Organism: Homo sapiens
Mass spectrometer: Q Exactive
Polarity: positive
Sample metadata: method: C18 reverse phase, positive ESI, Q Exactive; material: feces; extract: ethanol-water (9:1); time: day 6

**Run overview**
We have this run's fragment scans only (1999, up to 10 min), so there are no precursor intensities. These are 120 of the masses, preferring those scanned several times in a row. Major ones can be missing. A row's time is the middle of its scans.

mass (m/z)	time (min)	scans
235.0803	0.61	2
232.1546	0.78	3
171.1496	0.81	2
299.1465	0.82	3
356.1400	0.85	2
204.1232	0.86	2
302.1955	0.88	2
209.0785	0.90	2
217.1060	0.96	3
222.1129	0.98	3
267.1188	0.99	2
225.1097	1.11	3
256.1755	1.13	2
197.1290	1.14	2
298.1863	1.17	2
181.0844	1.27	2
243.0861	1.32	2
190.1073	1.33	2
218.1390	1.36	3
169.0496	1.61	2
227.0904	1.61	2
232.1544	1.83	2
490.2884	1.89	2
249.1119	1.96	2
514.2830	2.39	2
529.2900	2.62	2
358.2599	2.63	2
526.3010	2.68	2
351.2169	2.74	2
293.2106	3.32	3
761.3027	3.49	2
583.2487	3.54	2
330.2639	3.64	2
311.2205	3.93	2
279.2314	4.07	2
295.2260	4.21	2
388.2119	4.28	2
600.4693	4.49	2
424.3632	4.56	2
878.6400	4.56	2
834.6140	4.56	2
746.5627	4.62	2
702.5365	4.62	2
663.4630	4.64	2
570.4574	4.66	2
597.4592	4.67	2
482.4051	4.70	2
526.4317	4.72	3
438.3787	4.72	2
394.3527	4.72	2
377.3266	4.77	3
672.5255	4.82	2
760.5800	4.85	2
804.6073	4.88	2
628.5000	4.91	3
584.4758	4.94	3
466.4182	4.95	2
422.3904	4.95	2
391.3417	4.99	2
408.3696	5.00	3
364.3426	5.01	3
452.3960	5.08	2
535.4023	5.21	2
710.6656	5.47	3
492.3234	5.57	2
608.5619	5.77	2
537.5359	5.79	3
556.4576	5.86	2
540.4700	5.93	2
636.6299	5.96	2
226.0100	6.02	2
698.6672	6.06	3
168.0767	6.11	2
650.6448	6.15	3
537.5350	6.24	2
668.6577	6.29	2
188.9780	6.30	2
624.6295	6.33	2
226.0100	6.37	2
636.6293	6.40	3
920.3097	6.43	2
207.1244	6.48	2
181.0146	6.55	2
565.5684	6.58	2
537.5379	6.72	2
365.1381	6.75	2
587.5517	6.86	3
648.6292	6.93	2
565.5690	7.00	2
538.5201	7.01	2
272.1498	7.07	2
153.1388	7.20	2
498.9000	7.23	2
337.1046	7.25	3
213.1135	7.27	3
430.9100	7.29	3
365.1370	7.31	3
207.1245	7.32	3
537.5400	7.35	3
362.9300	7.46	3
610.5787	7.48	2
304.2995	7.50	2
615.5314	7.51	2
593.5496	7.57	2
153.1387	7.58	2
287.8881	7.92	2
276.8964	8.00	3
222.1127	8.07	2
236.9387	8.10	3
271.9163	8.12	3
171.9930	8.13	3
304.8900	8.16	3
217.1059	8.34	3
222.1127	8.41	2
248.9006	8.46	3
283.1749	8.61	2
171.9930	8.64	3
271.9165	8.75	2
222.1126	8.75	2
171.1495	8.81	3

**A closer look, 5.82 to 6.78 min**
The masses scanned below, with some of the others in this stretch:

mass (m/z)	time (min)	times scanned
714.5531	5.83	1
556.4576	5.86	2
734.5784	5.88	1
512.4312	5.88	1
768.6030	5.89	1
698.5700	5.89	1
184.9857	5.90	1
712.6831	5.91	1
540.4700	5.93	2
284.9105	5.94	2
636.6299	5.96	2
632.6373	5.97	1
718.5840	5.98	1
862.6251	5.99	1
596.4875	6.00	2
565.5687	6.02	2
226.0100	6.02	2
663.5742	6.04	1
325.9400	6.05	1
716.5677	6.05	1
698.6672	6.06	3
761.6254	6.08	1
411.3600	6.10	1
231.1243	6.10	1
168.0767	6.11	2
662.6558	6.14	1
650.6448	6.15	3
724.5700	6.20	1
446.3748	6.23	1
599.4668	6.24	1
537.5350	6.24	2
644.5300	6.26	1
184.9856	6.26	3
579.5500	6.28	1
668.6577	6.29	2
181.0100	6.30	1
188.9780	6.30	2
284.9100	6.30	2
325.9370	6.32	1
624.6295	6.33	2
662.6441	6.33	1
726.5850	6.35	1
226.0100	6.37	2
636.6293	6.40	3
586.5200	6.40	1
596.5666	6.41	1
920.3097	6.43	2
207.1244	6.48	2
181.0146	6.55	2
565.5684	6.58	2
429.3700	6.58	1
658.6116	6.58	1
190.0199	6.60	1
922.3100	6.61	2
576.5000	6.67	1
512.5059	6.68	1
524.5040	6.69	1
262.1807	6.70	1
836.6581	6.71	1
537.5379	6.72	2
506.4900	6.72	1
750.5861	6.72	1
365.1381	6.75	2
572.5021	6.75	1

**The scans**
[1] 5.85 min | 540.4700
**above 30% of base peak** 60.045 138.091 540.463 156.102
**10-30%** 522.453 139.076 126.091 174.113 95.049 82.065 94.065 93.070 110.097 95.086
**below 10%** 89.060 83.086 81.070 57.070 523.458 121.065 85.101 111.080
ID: Low-mass fragments fit 174.113 C8H16NO3+, 156.102 C8H14NO2+, 138.091 C8H12NO+, 110.097 C7H12N+, 95.086 C7H11+, 95.049 C6H7O+, 94.065 C6H8N+, 93.070 C7H9+, 89.060 C4H9O2+, 85.101 C6H13+, 83.086 C6H11+, 82.065 C5H8N+, 81.070 C6H9+, 60.045 C2H6NO+, 57.070 C4H9+. No confident formula. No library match.

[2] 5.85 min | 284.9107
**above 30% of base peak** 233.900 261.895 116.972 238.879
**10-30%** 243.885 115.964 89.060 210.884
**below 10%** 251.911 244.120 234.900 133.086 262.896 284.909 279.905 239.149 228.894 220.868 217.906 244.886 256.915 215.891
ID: Reads as inorganic or metal-containing ion.

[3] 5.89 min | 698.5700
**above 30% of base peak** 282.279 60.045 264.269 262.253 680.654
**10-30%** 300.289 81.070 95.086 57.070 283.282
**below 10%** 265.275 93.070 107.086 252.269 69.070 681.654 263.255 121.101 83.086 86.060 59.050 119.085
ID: Low-mass fragments fit 121.101 C9H13+, 119.085 C9H11+, 107.086 C8H11+, 95.086 C7H11+, 93.070 C7H9+, 86.060 C4H8NO+, 83.086 C6H11+, 81.070 C6H9+, 69.070 C5H9+, 60.045 C2H6NO+, 59.050 C3H7O+, 57.070 C4H9+. Ranked ion formulas (unconfirmed): C44H76NO5+, score 0.34. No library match.

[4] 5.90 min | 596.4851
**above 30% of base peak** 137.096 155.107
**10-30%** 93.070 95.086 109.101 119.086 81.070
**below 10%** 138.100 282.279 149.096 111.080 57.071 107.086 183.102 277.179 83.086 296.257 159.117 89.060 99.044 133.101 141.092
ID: Tentative composition C35H66NO6+. A better scan would help confirm this.
Assigned peaks: 81.070: C6H9+ | 93.070: C7H9+ | 95.086: C7H11+ | 109.101: C8H13+ | 111.080: C7H11O+ | 119.086: C9H11+ | 137.096: C9H13O+ | 149.096: C10H13O+ | 155.107: C9H15O2+ | 282.279: C18H36NO+

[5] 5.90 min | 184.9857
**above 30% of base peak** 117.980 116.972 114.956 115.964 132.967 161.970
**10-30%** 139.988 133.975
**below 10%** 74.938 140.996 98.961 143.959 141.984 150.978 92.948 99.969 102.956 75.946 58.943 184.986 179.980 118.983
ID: Reads as inorganic or metal-containing ion.

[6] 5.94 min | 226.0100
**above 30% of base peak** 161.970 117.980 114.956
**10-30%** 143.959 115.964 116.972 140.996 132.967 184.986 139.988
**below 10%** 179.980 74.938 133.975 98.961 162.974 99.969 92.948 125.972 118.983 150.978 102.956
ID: Reads as inorganic or metal-containing ion.

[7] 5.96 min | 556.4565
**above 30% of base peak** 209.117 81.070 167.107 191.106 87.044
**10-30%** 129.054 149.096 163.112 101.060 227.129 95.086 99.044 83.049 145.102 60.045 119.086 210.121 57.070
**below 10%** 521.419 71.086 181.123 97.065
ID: C32H62NO6+; most likely C32H58O6 as [M+NH4]+. No structure assigned.
Assigned peaks: 57.070: C4H9+ | 71.086: C5H11+ | 81.070: C6H9+ | 83.049: C5H7O+ | 87.044: C4H7O2+ | 95.086: C7H11+ | 97.065: C6H9O+ | 99.044: C5H7O2+ | 101.060: C5H9O2+ | 119.086: C9H11+ | 129.054: C6H9O3+ | 145.102: C11H13+ | 149.096: C10H13O+ | 163.112: C11H15O+ | 167.107: C10H15O2+ | 181.123: C11H17O2+ | 191.106: C12H15O2+ | 209.117: C12H17O3+ | 227.129: C12H19O4+ | 521.419: C32H57O5+ loss of H2O + NH3

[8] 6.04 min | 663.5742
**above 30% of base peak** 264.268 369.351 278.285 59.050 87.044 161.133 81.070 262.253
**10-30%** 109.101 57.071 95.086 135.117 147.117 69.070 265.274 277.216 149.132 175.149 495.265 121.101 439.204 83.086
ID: C45H75O3+; most likely C45H74O3 as [M+H]+. No structure assigned.
Assigned peaks: 57.071: C4H9+ | 59.050: C3H7O+ | 69.070: C5H9+ | 81.070: C6H9+ | 83.086: C6H11+ | 87.044: C4H7O2+ | 95.086: C7H11+ | 109.101: C8H13+ | 121.101: C9H13+ | 135.117: C10H15+ | 147.117: C11H15+ | 149.132: C11H17+ | 161.133: C12H17+ | 175.149: C13H19+ | 277.216: C18H29O2+ | 369.351: C27H45+

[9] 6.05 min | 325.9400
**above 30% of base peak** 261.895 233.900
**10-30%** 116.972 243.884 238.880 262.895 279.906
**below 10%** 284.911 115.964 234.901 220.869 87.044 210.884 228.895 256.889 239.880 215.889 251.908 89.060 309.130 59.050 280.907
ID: Reads as inorganic or metal-containing ion.

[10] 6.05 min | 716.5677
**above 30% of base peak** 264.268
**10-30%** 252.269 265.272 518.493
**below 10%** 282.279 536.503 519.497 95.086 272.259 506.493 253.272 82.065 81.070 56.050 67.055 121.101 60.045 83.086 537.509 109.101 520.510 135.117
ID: Likely the lipid HexCer 34:1;O3 (C40H77NO9, [M+H]+).
Assigned peaks: 252.269: C17H34N+ | 264.268: C18H34N+ | 282.279: C18H36NO+ | 518.493: C34H64NO2+ loss of C6H14O7 | 536.503: C34H66NO3+ loss of C6H12O6

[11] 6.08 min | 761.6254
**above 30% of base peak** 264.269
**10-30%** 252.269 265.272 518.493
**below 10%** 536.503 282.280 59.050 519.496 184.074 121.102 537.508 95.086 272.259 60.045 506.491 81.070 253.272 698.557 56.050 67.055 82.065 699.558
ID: A weak lead: HexCer 36:1;O3, C42H81NO9, [M+NH4]+.
Assigned peaks: 59.050: C3H7O+ | 121.102: C9H13+ | 252.269: C17H34N+ | 264.269: C18H34N+ | 282.280: C18H36NO+ | 536.503: C34H66NO3+

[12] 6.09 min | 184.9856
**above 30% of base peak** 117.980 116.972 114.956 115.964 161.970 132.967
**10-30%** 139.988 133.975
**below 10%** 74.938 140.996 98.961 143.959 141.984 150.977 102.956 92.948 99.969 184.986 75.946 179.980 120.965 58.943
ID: Reads as inorganic or metal-containing ion.

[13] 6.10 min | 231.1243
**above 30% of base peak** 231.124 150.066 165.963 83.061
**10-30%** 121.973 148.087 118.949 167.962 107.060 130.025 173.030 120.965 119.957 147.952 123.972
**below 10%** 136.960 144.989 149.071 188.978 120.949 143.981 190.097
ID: Ion formula C12H15N4O+; adduct and structure open. A better scan would help confirm this.

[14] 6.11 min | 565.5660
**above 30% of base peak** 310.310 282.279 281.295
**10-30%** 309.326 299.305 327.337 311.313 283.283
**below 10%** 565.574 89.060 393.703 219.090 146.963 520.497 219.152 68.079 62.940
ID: [M+H]+ of C36H72N2O2; probably N-[2-(hexadecanoylamino)ethyl]octadecanamide, CCCCCCCCCCCCCCCCCC(=O)NCCNC(=O)CCCCCCCCCCCCCCC or a near isomer.
Assigned peaks: 281.295: C18H37N2+ | 282.279: C18H36NO+ | 299.305: C18H39N2O+ | 309.326: C20H41N2+ | 310.310: C20H40NO+ | 327.337: C20H43N2O+ | 565.574: precursor

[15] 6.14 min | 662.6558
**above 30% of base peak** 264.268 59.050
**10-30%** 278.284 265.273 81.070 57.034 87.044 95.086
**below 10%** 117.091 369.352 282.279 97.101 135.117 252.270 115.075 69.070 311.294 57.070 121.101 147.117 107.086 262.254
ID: Low-mass fragments fit 147.117 C11H15+, 135.117 C10H15+, 121.101 C9H13+, 117.091 C6H13O2+, 115.075 C6H11O2+, 107.086 C8H11+, 97.101 C7H13+, 95.086 C7H11+, 87.044 C4H7O2+, 81.070 C6H9+, 69.070 C5H9+, 59.050 C3H7O+, 57.070 C4H9+, 57.034 C3H5O+. No confident formula. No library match.

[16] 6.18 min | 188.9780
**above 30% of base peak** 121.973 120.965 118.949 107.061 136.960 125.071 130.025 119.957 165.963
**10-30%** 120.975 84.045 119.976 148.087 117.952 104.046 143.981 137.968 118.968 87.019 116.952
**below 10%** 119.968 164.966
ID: Reads as inorganic or metal-containing ion.

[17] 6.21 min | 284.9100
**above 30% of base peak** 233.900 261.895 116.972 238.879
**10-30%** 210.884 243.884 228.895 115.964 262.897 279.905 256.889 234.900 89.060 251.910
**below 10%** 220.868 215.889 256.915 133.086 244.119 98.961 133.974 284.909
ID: Reads as inorganic or metal-containing ion.

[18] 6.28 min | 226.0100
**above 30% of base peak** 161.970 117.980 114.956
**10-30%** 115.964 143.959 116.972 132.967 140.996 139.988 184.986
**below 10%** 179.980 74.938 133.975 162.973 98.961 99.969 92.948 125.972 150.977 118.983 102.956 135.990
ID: Reads as inorganic or metal-containing ion.

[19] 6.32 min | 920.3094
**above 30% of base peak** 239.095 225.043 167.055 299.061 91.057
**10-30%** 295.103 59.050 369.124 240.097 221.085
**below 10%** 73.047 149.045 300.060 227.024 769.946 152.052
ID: Reads as siloxane background ion.

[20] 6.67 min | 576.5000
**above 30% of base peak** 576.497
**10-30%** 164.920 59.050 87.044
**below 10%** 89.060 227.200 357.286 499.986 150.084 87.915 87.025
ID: Tentative composition C34H67NNaO4+. This ion alone may not settle the call.
Assigned peaks: 59.050: C3H7O+ | 87.044: C4H7O2+ | 227.200: C14H27O2+ | 576.497: precursor

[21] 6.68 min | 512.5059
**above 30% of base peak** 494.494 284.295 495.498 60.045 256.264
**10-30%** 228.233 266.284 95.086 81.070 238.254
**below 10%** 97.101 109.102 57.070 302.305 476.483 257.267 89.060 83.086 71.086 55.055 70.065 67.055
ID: A weak lead: Cer 32:0;O2, C32H65NO3, [M+H]+.
Assigned peaks: 55.055: C4H7+ | 57.070: C4H9+ | 60.045: C2H6NO+ | 67.055: C5H7+ | 70.065: C4H8N+ | 71.086: C5H11+ | 81.070: C6H9+ | 83.086: C6H11+ | 95.086: C7H11+ | 97.101: C7H13+ | 109.102: C8H13+ | 228.233: C14H30NO+ | 238.254: C16H32N+ | 256.264: C16H34NO+ | 266.284: C18H36N+ | 284.295: C18H38NO+ | 302.305: C18H40NO2+ | 476.483: C32H62NO+ loss of 2 H2O | 494.494: C32H64NO2+ loss of H2O

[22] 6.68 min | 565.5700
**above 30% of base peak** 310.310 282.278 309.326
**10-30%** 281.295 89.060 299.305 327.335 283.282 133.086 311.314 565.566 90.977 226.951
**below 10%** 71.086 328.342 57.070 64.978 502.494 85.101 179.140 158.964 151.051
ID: [M+H]+ of C36H72N2O2; probably N-[2-(hexadecanoylamino)ethyl]octadecanamide, CCCCCCCCCCCCCCCCCC(=O)NCCNC(=O)CCCCCCCCCCCCCCC or a near isomer.
Assigned peaks: 71.086: C5H11+ | 281.295: C18H37N2+ | 282.278: C18H36NO+ | 299.305: C18H39N2O+ | 309.326: C20H41N2+ | 310.310: C20H40NO+ | 327.335: C20H43N2O+ | 565.566: precursor

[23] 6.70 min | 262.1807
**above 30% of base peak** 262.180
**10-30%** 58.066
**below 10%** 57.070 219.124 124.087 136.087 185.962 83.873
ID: Tentative composition C16H24NO2+.
Ranked candidates for C16H25NO3 [M+H-H2O]+: Axomadol, COc1cccc(C2(O)CC(O)CCC2CN(C)C)c1 27% | other 73%
Assigned peaks: 57.070: C4H9+ | 58.066: C3H8N+ | 219.124: C13H17NO2+• | 262.180: precursor

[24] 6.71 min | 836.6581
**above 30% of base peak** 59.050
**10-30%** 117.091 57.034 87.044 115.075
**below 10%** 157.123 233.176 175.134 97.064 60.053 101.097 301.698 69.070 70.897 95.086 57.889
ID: Likely the lipid HexCer 41:1;O3 (C47H91NO9, [M+Na]+). This ion alone may not settle the call.
Assigned peaks: 57.034: C3H5O+ | 59.050: C3H7O+ | 69.070: C5H9+ | 87.044: C4H7O2+ | 95.086: C7H11+ | 97.064: C6H9O+ | 101.097: C6H13O+ | 115.075: C6H11O2+ | 117.091: C6H13O2+ | 157.123: C9H17O2+ | 175.134: C9H19O3+ | 233.176: C12H25O4+

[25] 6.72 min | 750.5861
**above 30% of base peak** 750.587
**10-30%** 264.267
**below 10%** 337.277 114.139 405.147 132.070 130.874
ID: Tentative composition C42H81NNaO8+. A better scan would help confirm this.
Assigned peaks: 337.277: C24H35N+• | 750.587: precursor

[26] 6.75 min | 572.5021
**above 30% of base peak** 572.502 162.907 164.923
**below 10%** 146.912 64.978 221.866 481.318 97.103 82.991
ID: Reads as inorganic or metal-containing ion.

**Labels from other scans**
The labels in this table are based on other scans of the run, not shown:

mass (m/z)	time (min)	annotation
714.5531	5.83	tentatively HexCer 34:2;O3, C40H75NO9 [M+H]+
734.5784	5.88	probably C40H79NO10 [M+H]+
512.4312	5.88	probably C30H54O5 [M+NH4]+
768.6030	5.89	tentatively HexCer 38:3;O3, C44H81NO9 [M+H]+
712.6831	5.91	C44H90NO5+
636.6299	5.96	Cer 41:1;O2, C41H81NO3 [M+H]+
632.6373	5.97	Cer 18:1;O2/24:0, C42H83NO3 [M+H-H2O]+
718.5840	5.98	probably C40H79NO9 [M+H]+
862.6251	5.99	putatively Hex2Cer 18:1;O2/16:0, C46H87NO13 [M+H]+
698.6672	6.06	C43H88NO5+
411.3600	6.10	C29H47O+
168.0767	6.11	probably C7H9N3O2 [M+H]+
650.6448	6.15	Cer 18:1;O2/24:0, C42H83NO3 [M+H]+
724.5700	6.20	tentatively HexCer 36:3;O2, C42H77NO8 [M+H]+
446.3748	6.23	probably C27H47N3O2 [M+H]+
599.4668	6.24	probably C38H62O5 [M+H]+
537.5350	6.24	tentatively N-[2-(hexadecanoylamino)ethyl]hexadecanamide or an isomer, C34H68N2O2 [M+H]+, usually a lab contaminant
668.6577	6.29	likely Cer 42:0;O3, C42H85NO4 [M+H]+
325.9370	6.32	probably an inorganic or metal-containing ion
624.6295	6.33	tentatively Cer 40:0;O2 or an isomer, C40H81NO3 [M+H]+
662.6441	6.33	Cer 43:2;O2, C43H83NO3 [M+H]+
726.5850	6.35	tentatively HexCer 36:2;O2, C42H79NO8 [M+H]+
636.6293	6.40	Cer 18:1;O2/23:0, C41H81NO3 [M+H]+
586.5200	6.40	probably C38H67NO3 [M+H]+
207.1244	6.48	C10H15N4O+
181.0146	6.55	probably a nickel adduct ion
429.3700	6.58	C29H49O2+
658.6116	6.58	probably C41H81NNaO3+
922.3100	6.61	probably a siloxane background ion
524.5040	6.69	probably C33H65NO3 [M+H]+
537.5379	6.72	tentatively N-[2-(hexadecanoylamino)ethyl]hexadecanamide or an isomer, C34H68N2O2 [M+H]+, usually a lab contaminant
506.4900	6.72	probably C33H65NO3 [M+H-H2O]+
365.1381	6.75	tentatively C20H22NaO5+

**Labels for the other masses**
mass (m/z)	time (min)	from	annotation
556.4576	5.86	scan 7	probably C32H58O6 [M+NH4]+
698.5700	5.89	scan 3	unknown
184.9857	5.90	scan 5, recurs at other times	probably an inorganic or metal-containing ion (perhaps background, or a peak's tail)
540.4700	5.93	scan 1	unknown
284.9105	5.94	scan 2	probably an inorganic or metal-containing ion
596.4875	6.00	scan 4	tentatively C35H66NO6+
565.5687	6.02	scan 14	likely N-[2-(hexadecanoylamino)ethyl]octadecanamide or an isomer, C36H72N2O2 [M+H]+, usually a lab contaminant
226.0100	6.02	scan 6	probably an inorganic or metal-containing ion
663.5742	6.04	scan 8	probably C45H74O3 [M+H]+
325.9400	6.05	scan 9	probably an inorganic or metal-containing ion
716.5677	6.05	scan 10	likely HexCer 34:1;O3, C40H77NO9 [M+H]+
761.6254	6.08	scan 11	tentatively HexCer 36:1;O3, C42H81NO9 [M+NH4]+
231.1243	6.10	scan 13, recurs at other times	probably C12H15N4O+ (perhaps background, or a peak's tail)
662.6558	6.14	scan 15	unknown
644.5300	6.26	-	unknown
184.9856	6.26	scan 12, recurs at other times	probably an inorganic or metal-containing ion (perhaps background, or a peak's tail)
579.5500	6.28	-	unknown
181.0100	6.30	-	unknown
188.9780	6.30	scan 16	probably an inorganic or metal-containing ion
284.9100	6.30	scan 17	probably an inorganic or metal-containing ion
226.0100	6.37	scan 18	probably an inorganic or metal-containing ion
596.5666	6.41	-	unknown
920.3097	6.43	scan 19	probably a siloxane background ion
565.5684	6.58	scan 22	likely N-[2-(hexadecanoylamino)ethyl]octadecanamide or an isomer, C36H72N2O2 [M+H]+, usually a lab contaminant
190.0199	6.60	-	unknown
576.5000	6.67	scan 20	tentatively C34H67NNaO4+
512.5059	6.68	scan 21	tentatively Cer 32:0;O2, C32H65NO3 [M+H]+
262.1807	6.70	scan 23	tentatively C16H24NO2+
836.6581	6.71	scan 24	likely HexCer 41:1;O3, C47H91NO9 [M+Na]+
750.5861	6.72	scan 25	tentatively C42H81NNaO8+
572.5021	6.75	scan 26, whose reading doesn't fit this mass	unknown